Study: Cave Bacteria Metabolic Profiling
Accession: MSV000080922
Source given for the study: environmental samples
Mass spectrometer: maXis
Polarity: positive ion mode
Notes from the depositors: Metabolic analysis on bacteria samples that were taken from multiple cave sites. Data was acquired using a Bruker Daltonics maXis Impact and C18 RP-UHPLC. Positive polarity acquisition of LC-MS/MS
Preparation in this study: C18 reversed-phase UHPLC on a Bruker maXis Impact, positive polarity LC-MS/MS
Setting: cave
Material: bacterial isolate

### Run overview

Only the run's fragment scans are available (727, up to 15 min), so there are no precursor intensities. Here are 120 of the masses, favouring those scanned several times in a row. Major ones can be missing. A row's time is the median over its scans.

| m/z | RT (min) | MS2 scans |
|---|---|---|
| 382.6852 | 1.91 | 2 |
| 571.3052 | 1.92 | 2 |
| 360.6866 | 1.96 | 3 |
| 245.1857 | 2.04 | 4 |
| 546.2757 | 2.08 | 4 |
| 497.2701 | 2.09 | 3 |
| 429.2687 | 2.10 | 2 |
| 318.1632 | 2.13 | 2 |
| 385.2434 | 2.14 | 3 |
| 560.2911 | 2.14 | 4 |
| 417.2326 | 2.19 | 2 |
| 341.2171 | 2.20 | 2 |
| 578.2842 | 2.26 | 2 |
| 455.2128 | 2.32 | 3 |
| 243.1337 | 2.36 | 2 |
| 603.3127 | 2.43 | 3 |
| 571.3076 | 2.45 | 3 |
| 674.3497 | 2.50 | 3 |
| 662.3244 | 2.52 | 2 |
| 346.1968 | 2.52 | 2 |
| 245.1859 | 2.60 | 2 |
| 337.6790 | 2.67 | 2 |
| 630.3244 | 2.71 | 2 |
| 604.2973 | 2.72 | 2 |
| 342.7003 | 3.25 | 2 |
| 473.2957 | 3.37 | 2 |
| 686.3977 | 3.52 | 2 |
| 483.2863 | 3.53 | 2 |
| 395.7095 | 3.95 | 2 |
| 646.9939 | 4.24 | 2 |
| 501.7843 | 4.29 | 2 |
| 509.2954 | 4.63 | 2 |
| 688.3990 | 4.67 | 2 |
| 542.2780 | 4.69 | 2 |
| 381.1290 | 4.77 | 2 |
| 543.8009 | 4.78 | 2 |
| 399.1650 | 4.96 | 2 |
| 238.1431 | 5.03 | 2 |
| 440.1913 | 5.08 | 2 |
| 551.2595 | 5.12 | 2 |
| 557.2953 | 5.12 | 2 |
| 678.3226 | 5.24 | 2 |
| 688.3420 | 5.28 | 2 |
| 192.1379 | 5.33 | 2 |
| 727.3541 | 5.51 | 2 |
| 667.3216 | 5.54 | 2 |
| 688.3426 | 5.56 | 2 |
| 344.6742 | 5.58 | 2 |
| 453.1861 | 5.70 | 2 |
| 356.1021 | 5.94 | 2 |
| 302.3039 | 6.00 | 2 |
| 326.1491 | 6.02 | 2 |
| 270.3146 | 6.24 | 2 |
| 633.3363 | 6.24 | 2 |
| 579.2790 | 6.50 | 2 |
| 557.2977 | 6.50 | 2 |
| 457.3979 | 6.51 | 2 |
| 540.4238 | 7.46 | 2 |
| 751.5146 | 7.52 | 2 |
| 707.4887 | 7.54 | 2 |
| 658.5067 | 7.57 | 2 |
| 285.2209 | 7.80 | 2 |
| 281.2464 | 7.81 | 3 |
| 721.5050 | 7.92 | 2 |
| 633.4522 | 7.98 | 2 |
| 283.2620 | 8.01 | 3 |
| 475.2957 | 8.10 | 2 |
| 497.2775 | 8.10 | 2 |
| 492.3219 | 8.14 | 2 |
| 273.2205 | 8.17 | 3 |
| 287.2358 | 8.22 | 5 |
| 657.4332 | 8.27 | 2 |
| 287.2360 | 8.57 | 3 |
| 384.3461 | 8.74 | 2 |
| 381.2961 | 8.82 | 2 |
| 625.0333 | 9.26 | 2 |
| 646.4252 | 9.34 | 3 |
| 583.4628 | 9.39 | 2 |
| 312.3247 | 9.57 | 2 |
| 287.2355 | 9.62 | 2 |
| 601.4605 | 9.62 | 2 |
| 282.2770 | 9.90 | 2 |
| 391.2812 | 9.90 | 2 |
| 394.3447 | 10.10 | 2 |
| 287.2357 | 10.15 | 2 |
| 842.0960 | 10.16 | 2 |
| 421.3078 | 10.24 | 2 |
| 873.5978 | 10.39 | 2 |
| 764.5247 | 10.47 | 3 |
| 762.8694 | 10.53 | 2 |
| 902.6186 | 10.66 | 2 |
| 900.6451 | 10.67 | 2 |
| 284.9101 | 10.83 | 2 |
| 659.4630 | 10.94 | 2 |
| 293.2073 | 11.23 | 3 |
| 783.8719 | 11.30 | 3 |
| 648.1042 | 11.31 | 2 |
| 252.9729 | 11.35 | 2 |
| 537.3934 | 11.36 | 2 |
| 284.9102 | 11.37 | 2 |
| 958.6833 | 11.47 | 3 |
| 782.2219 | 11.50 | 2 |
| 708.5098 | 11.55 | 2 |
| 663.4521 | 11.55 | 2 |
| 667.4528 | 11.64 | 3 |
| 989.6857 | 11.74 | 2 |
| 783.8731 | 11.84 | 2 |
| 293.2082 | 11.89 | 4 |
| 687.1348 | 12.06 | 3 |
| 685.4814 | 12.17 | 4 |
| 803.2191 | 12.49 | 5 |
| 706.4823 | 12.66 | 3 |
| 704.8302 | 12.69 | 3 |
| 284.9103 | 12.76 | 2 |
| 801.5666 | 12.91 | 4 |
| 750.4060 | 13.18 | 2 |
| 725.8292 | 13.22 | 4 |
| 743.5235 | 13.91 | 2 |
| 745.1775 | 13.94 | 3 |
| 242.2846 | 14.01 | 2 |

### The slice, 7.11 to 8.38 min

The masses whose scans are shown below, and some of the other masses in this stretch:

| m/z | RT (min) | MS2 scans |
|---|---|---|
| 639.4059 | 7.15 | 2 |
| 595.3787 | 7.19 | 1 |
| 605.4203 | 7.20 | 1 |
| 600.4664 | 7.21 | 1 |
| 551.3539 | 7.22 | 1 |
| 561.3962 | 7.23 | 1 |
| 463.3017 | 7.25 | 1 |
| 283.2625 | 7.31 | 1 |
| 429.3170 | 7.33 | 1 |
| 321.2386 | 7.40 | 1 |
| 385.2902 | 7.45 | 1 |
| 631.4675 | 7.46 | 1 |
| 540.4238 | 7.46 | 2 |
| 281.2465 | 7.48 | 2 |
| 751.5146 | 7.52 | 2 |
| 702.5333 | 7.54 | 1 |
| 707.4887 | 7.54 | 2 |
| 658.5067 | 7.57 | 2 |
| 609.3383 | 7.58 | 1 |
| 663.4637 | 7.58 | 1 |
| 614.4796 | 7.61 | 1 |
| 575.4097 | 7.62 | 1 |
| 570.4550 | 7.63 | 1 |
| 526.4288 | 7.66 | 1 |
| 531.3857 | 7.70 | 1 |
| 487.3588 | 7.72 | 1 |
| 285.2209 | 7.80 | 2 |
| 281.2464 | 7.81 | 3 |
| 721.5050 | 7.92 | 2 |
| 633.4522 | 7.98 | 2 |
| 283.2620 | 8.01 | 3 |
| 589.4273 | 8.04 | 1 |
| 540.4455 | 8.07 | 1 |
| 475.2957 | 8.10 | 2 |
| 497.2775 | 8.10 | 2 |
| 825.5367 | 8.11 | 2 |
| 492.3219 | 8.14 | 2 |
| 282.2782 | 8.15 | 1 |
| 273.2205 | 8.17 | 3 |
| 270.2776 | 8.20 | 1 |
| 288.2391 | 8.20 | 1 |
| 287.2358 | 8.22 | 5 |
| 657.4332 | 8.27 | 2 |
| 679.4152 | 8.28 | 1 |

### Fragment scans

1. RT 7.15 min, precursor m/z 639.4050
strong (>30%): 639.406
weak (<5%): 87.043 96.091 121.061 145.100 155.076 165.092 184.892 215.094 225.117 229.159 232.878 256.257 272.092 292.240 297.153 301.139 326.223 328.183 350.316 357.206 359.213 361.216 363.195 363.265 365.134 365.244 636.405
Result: Ion formula probably C33H60NaO10+. This ion alone may not settle the call.

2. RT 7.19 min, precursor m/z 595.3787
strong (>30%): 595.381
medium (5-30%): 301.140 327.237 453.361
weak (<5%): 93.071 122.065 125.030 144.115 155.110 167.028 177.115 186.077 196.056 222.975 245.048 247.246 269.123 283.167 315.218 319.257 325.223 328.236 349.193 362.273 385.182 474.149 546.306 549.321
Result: Ion formula probably C31H56NaO9+. This ion alone may not settle the call.

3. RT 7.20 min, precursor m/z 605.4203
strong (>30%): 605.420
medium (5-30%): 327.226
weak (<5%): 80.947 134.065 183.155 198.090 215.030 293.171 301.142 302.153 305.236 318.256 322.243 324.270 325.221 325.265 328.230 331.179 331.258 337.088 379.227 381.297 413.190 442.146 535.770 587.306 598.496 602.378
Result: Tentatively Polidocanol, CCCCCCCCCCCCOCCOCCOCCOCCOCCOCCOCCOCCOCCO or a related isomer (C30H62O10, [M+Na]+). This ion alone may not settle the call.
Annotated peaks:
  m/z 305.236 C16H33O5+
  m/z 325.221 C15H33O7+
  m/z 331.179 C16H27O7+
  m/z 381.297 C21H42NaO4+
  m/z 605.420 C30H62NaO10+ (precursor)

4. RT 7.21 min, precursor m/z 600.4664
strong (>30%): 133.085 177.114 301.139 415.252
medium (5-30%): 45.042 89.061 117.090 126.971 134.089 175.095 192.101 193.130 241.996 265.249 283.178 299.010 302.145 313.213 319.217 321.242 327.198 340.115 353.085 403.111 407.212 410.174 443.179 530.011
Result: Comes out with scan 3, and together they fit one molecule, C30H62O10, as [M+Na]+ there and [M+NH4]+ here. So this ion is probably C30H66NO10+.
Annotated peaks:
  m/z 89.061 C4H9O2+
  m/z 117.090 C6H13O2+
  m/z 133.085 C6H13O3+
  m/z 175.095 C8H15O4+
  m/z 177.114 C8H17O4+
  m/z 192.101 C11H14NO2+
  m/z 313.213 C21H29O2+
  m/z 321.242 C20H33O3+
  m/z 415.252 C18H39O10+

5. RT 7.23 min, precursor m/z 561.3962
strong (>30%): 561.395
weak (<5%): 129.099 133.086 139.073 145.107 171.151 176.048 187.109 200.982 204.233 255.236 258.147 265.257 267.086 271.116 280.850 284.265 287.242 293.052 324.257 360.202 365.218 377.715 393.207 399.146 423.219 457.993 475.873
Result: Ion formula probably C28H58NaO9+. This ion alone may not settle the call.

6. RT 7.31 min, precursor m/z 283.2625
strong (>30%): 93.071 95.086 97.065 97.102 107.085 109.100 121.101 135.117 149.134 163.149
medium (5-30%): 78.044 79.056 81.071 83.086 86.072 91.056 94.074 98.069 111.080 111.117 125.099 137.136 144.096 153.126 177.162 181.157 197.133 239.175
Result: Tentatively the lipid FA 18:1 (C18H34O2, [M+H]+).
Annotated peaks:
  m/z 81.071 C6H9+
  m/z 83.086 C6H11+
  m/z 91.056 C7H7+
  m/z 93.071 C7H9+
  m/z 95.086 C7H11+
  m/z 97.065 C6H9O+
  m/z 97.102 C7H13+
  m/z 107.085 C8H11+
  m/z 109.100 C8H13+
  m/z 111.080 C7H11O+
  m/z 111.117 C8H15+
  m/z 121.101 C9H13+
  m/z 135.117 C10H15+
  m/z 149.134 C11H17+
  m/z 153.126 C10H17O+
  m/z 181.157 C12H21O+

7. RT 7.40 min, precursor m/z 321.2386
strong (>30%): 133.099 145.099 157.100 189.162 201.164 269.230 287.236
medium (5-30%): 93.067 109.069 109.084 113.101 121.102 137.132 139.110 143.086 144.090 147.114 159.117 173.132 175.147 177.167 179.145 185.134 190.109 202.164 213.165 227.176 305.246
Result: Ion formula probably C20H33O3+. A better scan would help confirm this.

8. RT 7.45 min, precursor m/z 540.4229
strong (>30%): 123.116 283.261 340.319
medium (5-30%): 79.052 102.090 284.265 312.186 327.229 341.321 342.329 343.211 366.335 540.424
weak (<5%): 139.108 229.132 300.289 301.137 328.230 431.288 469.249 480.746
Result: Likely formula C31H57NO6 ([M+H]+, ion C31H58NO6+).
Structure candidates for C31H57NO6 [M+H]+, most likely first:
  0.23 CCCCCCCCCCCCCCCC(=O)OCCN1C(C)(C)CC(OC(=O)CCC(=O)O)CC1(C)C (in silico)
  0.77 something else
Annotated peaks:
  m/z 102.090 C5H12NO+
  m/z 123.116 C9H15+
  m/z 283.261 C18H35O2+
  m/z 300.289 C18H38NO2+
  m/z 340.319 C21H42NO2+
  m/z 343.211 C18H31O6+
  m/z 366.335 C23H44NO2+
  m/z 540.424 C31H58NO6+ (precursor)

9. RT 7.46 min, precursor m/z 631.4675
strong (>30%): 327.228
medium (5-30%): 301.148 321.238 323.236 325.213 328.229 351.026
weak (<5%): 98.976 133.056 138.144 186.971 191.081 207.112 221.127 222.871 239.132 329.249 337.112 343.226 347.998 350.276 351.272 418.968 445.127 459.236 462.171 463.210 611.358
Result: Ion formula probably C40H64NaO4+. A better scan would help confirm this.
Annotated peaks:
  m/z 321.238 C18H34NaO3+
  m/z 351.272 C25H35O+

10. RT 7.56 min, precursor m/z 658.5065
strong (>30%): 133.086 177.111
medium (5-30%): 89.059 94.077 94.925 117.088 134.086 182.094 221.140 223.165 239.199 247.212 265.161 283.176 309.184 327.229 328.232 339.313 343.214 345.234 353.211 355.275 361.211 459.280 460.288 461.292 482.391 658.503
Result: Ion formula probably C40H68NO6+.
Annotated peaks:
  m/z 239.199 C15H27O2+
  m/z 265.161 C19H21O+
  m/z 309.184 C21H25O2+
  m/z 327.229 C22H31O2+
  m/z 353.211 C23H29O3+
  m/z 459.280 C27H39O6+
  m/z 461.292 C27H41O6+
  m/z 658.503 C40H68NO6+ (precursor)

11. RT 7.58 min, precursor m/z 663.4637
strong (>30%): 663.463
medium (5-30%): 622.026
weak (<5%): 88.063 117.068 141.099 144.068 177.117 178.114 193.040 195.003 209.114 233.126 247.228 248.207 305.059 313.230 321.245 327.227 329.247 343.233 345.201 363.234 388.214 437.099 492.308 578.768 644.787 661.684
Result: Ion formula probably C33H68NaO11+. This ion alone may not settle the call.

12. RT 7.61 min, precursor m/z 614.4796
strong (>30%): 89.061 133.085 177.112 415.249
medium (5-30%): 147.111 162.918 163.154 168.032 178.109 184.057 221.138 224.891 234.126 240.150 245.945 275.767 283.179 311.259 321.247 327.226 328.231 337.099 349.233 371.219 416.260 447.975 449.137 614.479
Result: Ion formula probably C31H68NO10+. A better scan would help confirm this.
Structure candidates for C31H64O10 [M+NH4]+, most likely first:
  0.19 CCCCCCCCCCCCCOCCOCCOCCOCCOCCOCCOCCOCCOCCO
  0.03 CC(C)CCCCCCCCCCOCCOCCOCCOCCOCCOCCOCCOCCOCCO
  0.78 something else
Annotated peaks:
  m/z 89.061 C4H9O2+
  m/z 133.085 C6H13O3+
  m/z 177.112 C8H17O4+
  m/z 178.109 C7H16NO4+
  m/z 221.138 C10H21O5+
  m/z 311.259 C19H35O3+
  m/z 328.231 C21H30NO2+
  m/z 614.479 C31H68NO10+ (precursor)

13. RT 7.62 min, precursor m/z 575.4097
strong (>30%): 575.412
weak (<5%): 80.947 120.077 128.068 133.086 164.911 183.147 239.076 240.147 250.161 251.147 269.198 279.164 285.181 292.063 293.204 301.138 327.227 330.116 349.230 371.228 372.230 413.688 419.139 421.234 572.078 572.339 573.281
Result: Ion formula probably C29H60NaO9+. This ion alone may not settle the call.

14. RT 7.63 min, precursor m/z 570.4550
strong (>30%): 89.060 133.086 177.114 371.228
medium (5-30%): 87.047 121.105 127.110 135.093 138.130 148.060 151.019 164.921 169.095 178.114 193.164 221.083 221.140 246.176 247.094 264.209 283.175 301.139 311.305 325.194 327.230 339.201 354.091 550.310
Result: Ion formula probably C29H64NO9+. A better scan would help confirm this.
Annotated peaks:
  m/z 89.060 C4H9O2+
  m/z 127.110 C8H15O+
  m/z 133.086 C6H13O3+
  m/z 221.140 C10H21O5+
  m/z 283.175 C12H27O7+
  m/z 371.228 C16H35O9+

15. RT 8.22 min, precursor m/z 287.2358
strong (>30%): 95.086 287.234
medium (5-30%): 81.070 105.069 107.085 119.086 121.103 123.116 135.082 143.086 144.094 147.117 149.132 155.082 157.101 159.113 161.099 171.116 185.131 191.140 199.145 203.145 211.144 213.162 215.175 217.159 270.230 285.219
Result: The ion is C20H31O+.
Annotated peaks:
  m/z 81.070 C6H9+
  m/z 95.086 C7H11+
  m/z 105.069 C8H9+
  m/z 107.085 C8H11+
  m/z 119.086 C9H11+
  m/z 121.103 C9H13+
  m/z 123.116 C9H15+
  m/z 135.082 C9H11O+
  m/z 143.086 C11H11+
  m/z 147.117 C11H15+
  m/z 149.132 C11H17+
  m/z 157.101 C12H13+
  m/z 171.116 C13H15+
  m/z 185.131 C14H17+
  m/z 203.145 C14H19O+ (C6H12 lost)
  m/z 213.162 C16H21+ (C4H10O lost)
  m/z 217.159 C15H21O+ (C5H10 lost)
  m/z 287.234 C20H31O+ (precursor)

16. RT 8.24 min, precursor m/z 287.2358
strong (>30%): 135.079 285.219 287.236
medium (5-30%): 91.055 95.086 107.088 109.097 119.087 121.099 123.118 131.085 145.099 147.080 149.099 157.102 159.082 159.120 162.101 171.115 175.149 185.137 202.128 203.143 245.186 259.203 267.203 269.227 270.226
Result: The ion is C20H31O+.
Annotated peaks:
  m/z 91.055 C7H7+
  m/z 95.086 C7H11+
  m/z 119.087 C9H11+
  m/z 123.118 C9H15+
  m/z 131.085 C10H11+
  m/z 135.079 C9H11O+
  m/z 147.080 C10H11O+
  m/z 157.102 C12H13+
  m/z 159.082 C11H11O+
  m/z 171.115 C13H15+
  m/z 175.149 C13H19+
  m/z 203.143 C14H19O+ (C6H12 lost)
  m/z 259.203 C18H27O+ (C2H4 lost)
  m/z 269.227 C20H29+ (H2O lost)
  m/z 287.236 C20H31O+ (precursor)

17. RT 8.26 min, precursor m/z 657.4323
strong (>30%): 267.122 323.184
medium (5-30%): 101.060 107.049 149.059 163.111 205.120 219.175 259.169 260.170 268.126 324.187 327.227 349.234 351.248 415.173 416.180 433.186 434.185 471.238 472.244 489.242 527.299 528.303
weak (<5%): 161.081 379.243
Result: Tentatively CC(C)(C)c1cc(CCC(=O)OCC(CO)(CO)COC(=O)CCc2cc(C(C)(C)C)c(O)c(C(C)(C)C)c2)cc(C(C)(C)C)c1O (C39H60O8, [M+H]+).
Structure candidates for C39H60O8 [M+H]+, most likely first:
  0.64 CC(C)(C)c1cc(CCC(=O)OCC(CO)(CO)COC(=O)CCc2cc(C(C)(C)C)c(O)c(C(C)(C)C)c2)cc(C(C)(C)C)c1O
  0.07 CC(C)(C)c1cc(CCC(=O)OCC(C)(COC(=O)CCc2cc(C(C)(C)C)c(O)c(C(C)(C)C)c2)C(O)O)cc(C(C)(C)C)c1O
  0.29 something else
Annotated peaks:
  m/z 101.060 C5H9O2+
  m/z 107.049 C7H7O+
  m/z 149.059 C9H9O2+
  m/z 161.081 C7H13O4+
  m/z 163.111 C11H15O+
  m/z 219.175 C15H23O+
  m/z 259.169 C17H23O2+
  m/z 267.122 C14H19O5+
  m/z 323.184 C18H27O5+
  m/z 349.234 C21H33O4+
  m/z 415.173 C23H27O7+
  m/z 433.186 C23H29O8+
  m/z 471.238 C27H35O7+
  m/z 527.299 C31H43O7+

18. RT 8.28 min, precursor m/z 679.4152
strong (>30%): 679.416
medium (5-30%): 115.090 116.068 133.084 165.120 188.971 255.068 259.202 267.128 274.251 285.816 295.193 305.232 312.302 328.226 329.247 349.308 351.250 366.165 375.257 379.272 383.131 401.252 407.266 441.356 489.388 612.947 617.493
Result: Elutes with scan 17, and the two masses fit one molecule, C39H60O8, as [M+H]+ there and [M+Na]+ here. Tentatively CC(C)(C)c1cc(CCC(=O)OCC(CO)(CO)COC(=O)CCc2cc(C(C)(C)C)c(O)c(C(C)(C)C)c2)cc(C(C)(C)C)c1O (C39H60O8, [M+Na]+). Class: Benzene and substituted derivatives. This ion alone may not settle the call.
Annotated peaks:
  m/z 255.068 C15H11O4+
  m/z 259.202 C16H28NaO+
  m/z 295.193 C17H27O4+
  m/z 305.232 C16H33O5+
  m/z 375.257 C23H35O4+
  m/z 379.272 C19H39O7+
  m/z 407.266 C20H39O8+
  m/z 489.388 C29H54NaO4+
  m/z 679.416 C39H60NaO8+ (precursor)

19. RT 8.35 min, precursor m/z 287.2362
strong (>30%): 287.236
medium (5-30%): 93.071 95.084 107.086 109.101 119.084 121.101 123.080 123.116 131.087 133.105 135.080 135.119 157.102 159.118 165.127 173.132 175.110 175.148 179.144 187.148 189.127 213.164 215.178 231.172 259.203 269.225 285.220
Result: Likely formula C20H30O ([M+H]+, ion C20H31O+).
Annotated peaks:
  m/z 93.071 C7H9+
  m/z 95.084 C7H11+
  m/z 107.086 C8H11+
  m/z 109.101 C8H13+
  m/z 119.084 C9H11+
  m/z 121.101 C9H13+
  m/z 123.080 C8H11O+
  m/z 123.116 C9H15+
  m/z 131.087 C10H11+
  m/z 135.080 C9H11O+
  m/z 135.119 C10H15+
  m/z 157.102 C12H13+
  m/z 159.118 C12H15+
  m/z 165.127 C11H17O+
  m/z 173.132 C13H17+
  m/z 175.110 C12H15O+
  m/z 175.148 C13H19+
  m/z 179.144 C12H19O+
  m/z 187.148 C14H19+
  m/z 189.127 C13H17O+ (C7H14 lost)
  m/z 213.164 C16H21+ (C4H10O lost)
  m/z 215.178 C16H23+ (C4H8O lost)
  m/z 259.203 C18H27O+ (C2H4 lost)
  m/z 269.225 C20H29+ (H2O lost)
  m/z 287.236 C20H31O+ (precursor)

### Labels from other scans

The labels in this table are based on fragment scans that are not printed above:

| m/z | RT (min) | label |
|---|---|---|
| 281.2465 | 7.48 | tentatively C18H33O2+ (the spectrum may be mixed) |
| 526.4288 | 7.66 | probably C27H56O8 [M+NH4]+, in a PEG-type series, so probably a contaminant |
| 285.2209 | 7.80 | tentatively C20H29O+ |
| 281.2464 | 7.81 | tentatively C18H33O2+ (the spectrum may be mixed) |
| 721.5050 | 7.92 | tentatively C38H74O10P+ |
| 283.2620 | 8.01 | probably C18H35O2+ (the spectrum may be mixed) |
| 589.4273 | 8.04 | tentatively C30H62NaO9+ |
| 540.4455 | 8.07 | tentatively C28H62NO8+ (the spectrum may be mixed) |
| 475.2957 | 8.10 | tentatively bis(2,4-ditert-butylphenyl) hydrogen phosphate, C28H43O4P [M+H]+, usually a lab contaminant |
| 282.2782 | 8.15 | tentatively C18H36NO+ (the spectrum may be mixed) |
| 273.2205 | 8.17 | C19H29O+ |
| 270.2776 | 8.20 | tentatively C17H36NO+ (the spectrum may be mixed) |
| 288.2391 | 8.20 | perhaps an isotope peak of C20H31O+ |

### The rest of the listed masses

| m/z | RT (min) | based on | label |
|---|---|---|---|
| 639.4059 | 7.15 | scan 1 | tentatively C33H60NaO10+ |
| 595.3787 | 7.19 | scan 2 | tentatively C31H56NaO9+ |
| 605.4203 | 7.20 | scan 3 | tentatively Polidocanol or an isomer, C30H62O10 [M+Na]+, usually a lab contaminant |
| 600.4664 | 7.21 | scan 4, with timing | probably [M+NH4]+ of the molecule that gives 605.4203 (tentatively Polidocanol or an isomer), usually a lab contaminant |
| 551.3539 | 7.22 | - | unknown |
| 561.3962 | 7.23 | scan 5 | tentatively C28H58NaO9+ |
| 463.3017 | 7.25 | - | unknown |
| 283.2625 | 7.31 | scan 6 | tentatively FA 18:1, C18H34O2 [M+H]+ |
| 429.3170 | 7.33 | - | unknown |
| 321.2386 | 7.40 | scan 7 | tentatively C20H33O3+ |
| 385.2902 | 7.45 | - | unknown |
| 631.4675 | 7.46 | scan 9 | tentatively C40H64NaO4+ |
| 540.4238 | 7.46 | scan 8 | probably C31H57NO6 [M+H]+ |
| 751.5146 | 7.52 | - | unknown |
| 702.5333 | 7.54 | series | probably an ethoxylated polymer, one of a series 44.026 Da apart in neutral mass |
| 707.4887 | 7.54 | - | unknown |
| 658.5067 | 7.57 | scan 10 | tentatively C40H68NO6+, in a PEG-type series, so probably a contaminant |
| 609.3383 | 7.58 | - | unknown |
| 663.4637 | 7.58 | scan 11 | tentatively C33H68NaO11+ |
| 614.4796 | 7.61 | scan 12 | tentatively C31H68NO10+, in a PEG-type series, so probably a contaminant |
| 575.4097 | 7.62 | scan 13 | tentatively C29H60NaO9+ |
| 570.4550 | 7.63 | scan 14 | tentatively C29H64NO9+, in a PEG-type series, so probably a contaminant |
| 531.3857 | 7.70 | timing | probably [M+Na]+ of the molecule that gives 526.4288 (C27H56O8), in a PEG-type series, so probably a contaminant |
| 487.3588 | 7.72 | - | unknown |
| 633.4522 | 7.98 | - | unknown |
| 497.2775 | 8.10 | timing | probably [M+Na]+ of the molecule that gives 475.2957 (C28H43O4P), usually a lab contaminant |
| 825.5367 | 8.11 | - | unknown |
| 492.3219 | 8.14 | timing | probably [M+NH4]+ of the molecule that gives 475.2957 (C28H43O4P), usually a lab contaminant |
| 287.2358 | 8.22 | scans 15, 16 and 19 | probably C20H30O [M+H]+ |
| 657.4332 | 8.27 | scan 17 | tentatively CC(C)(C)c1cc(CCC(=O)OCC(CO)(CO)COC(=O)CCc2cc(C(C)(C)C)c(O)c(C(C)(C)C)c2)cc(C(C)(C)C)c1O, C39H60O8 [M+H]+, usually a lab contaminant |
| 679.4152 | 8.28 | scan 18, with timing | probably [M+Na]+ of the molecule that gives 657.4332 (C39H60O8), usually a lab contaminant |

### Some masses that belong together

- At 7.20 min, 2 masses probably come from one molecule, tentatively Polidocanol or an isomer (C30H62O10), usually a lab contaminant: 605.4203 [M+Na]+ and 600.4664 [M+NH4]+.
- At 7.66 min, 2 masses probably come from one molecule, C27H56O8, in a PEG-type series, so probably a contaminant: 526.4288 [M+NH4]+ and 531.3857 [M+Na]+.
- At 8.10 min, 3 masses probably come from one molecule, tentatively bis(2,4-ditert-butylphenyl) hydrogen phosphate (C28H43O4P), usually a lab contaminant: 475.2957 [M+H]+, 497.2775 [M+Na]+ and 492.3219 [M+NH4]+.
- At 8.27 min, 2 masses probably come from one molecule, tentatively CC(C)(C)c1cc(CCC(=O)OCC(CO)(CO)COC(=O)CCc2cc(C(C)(C)C)c(O)c(C(C)(C)C)c2)cc(C(C)(C)C)c1O (C39H60O8), usually a lab contaminant: 657.4332 [M+H]+ and 679.4152 [M+Na]+.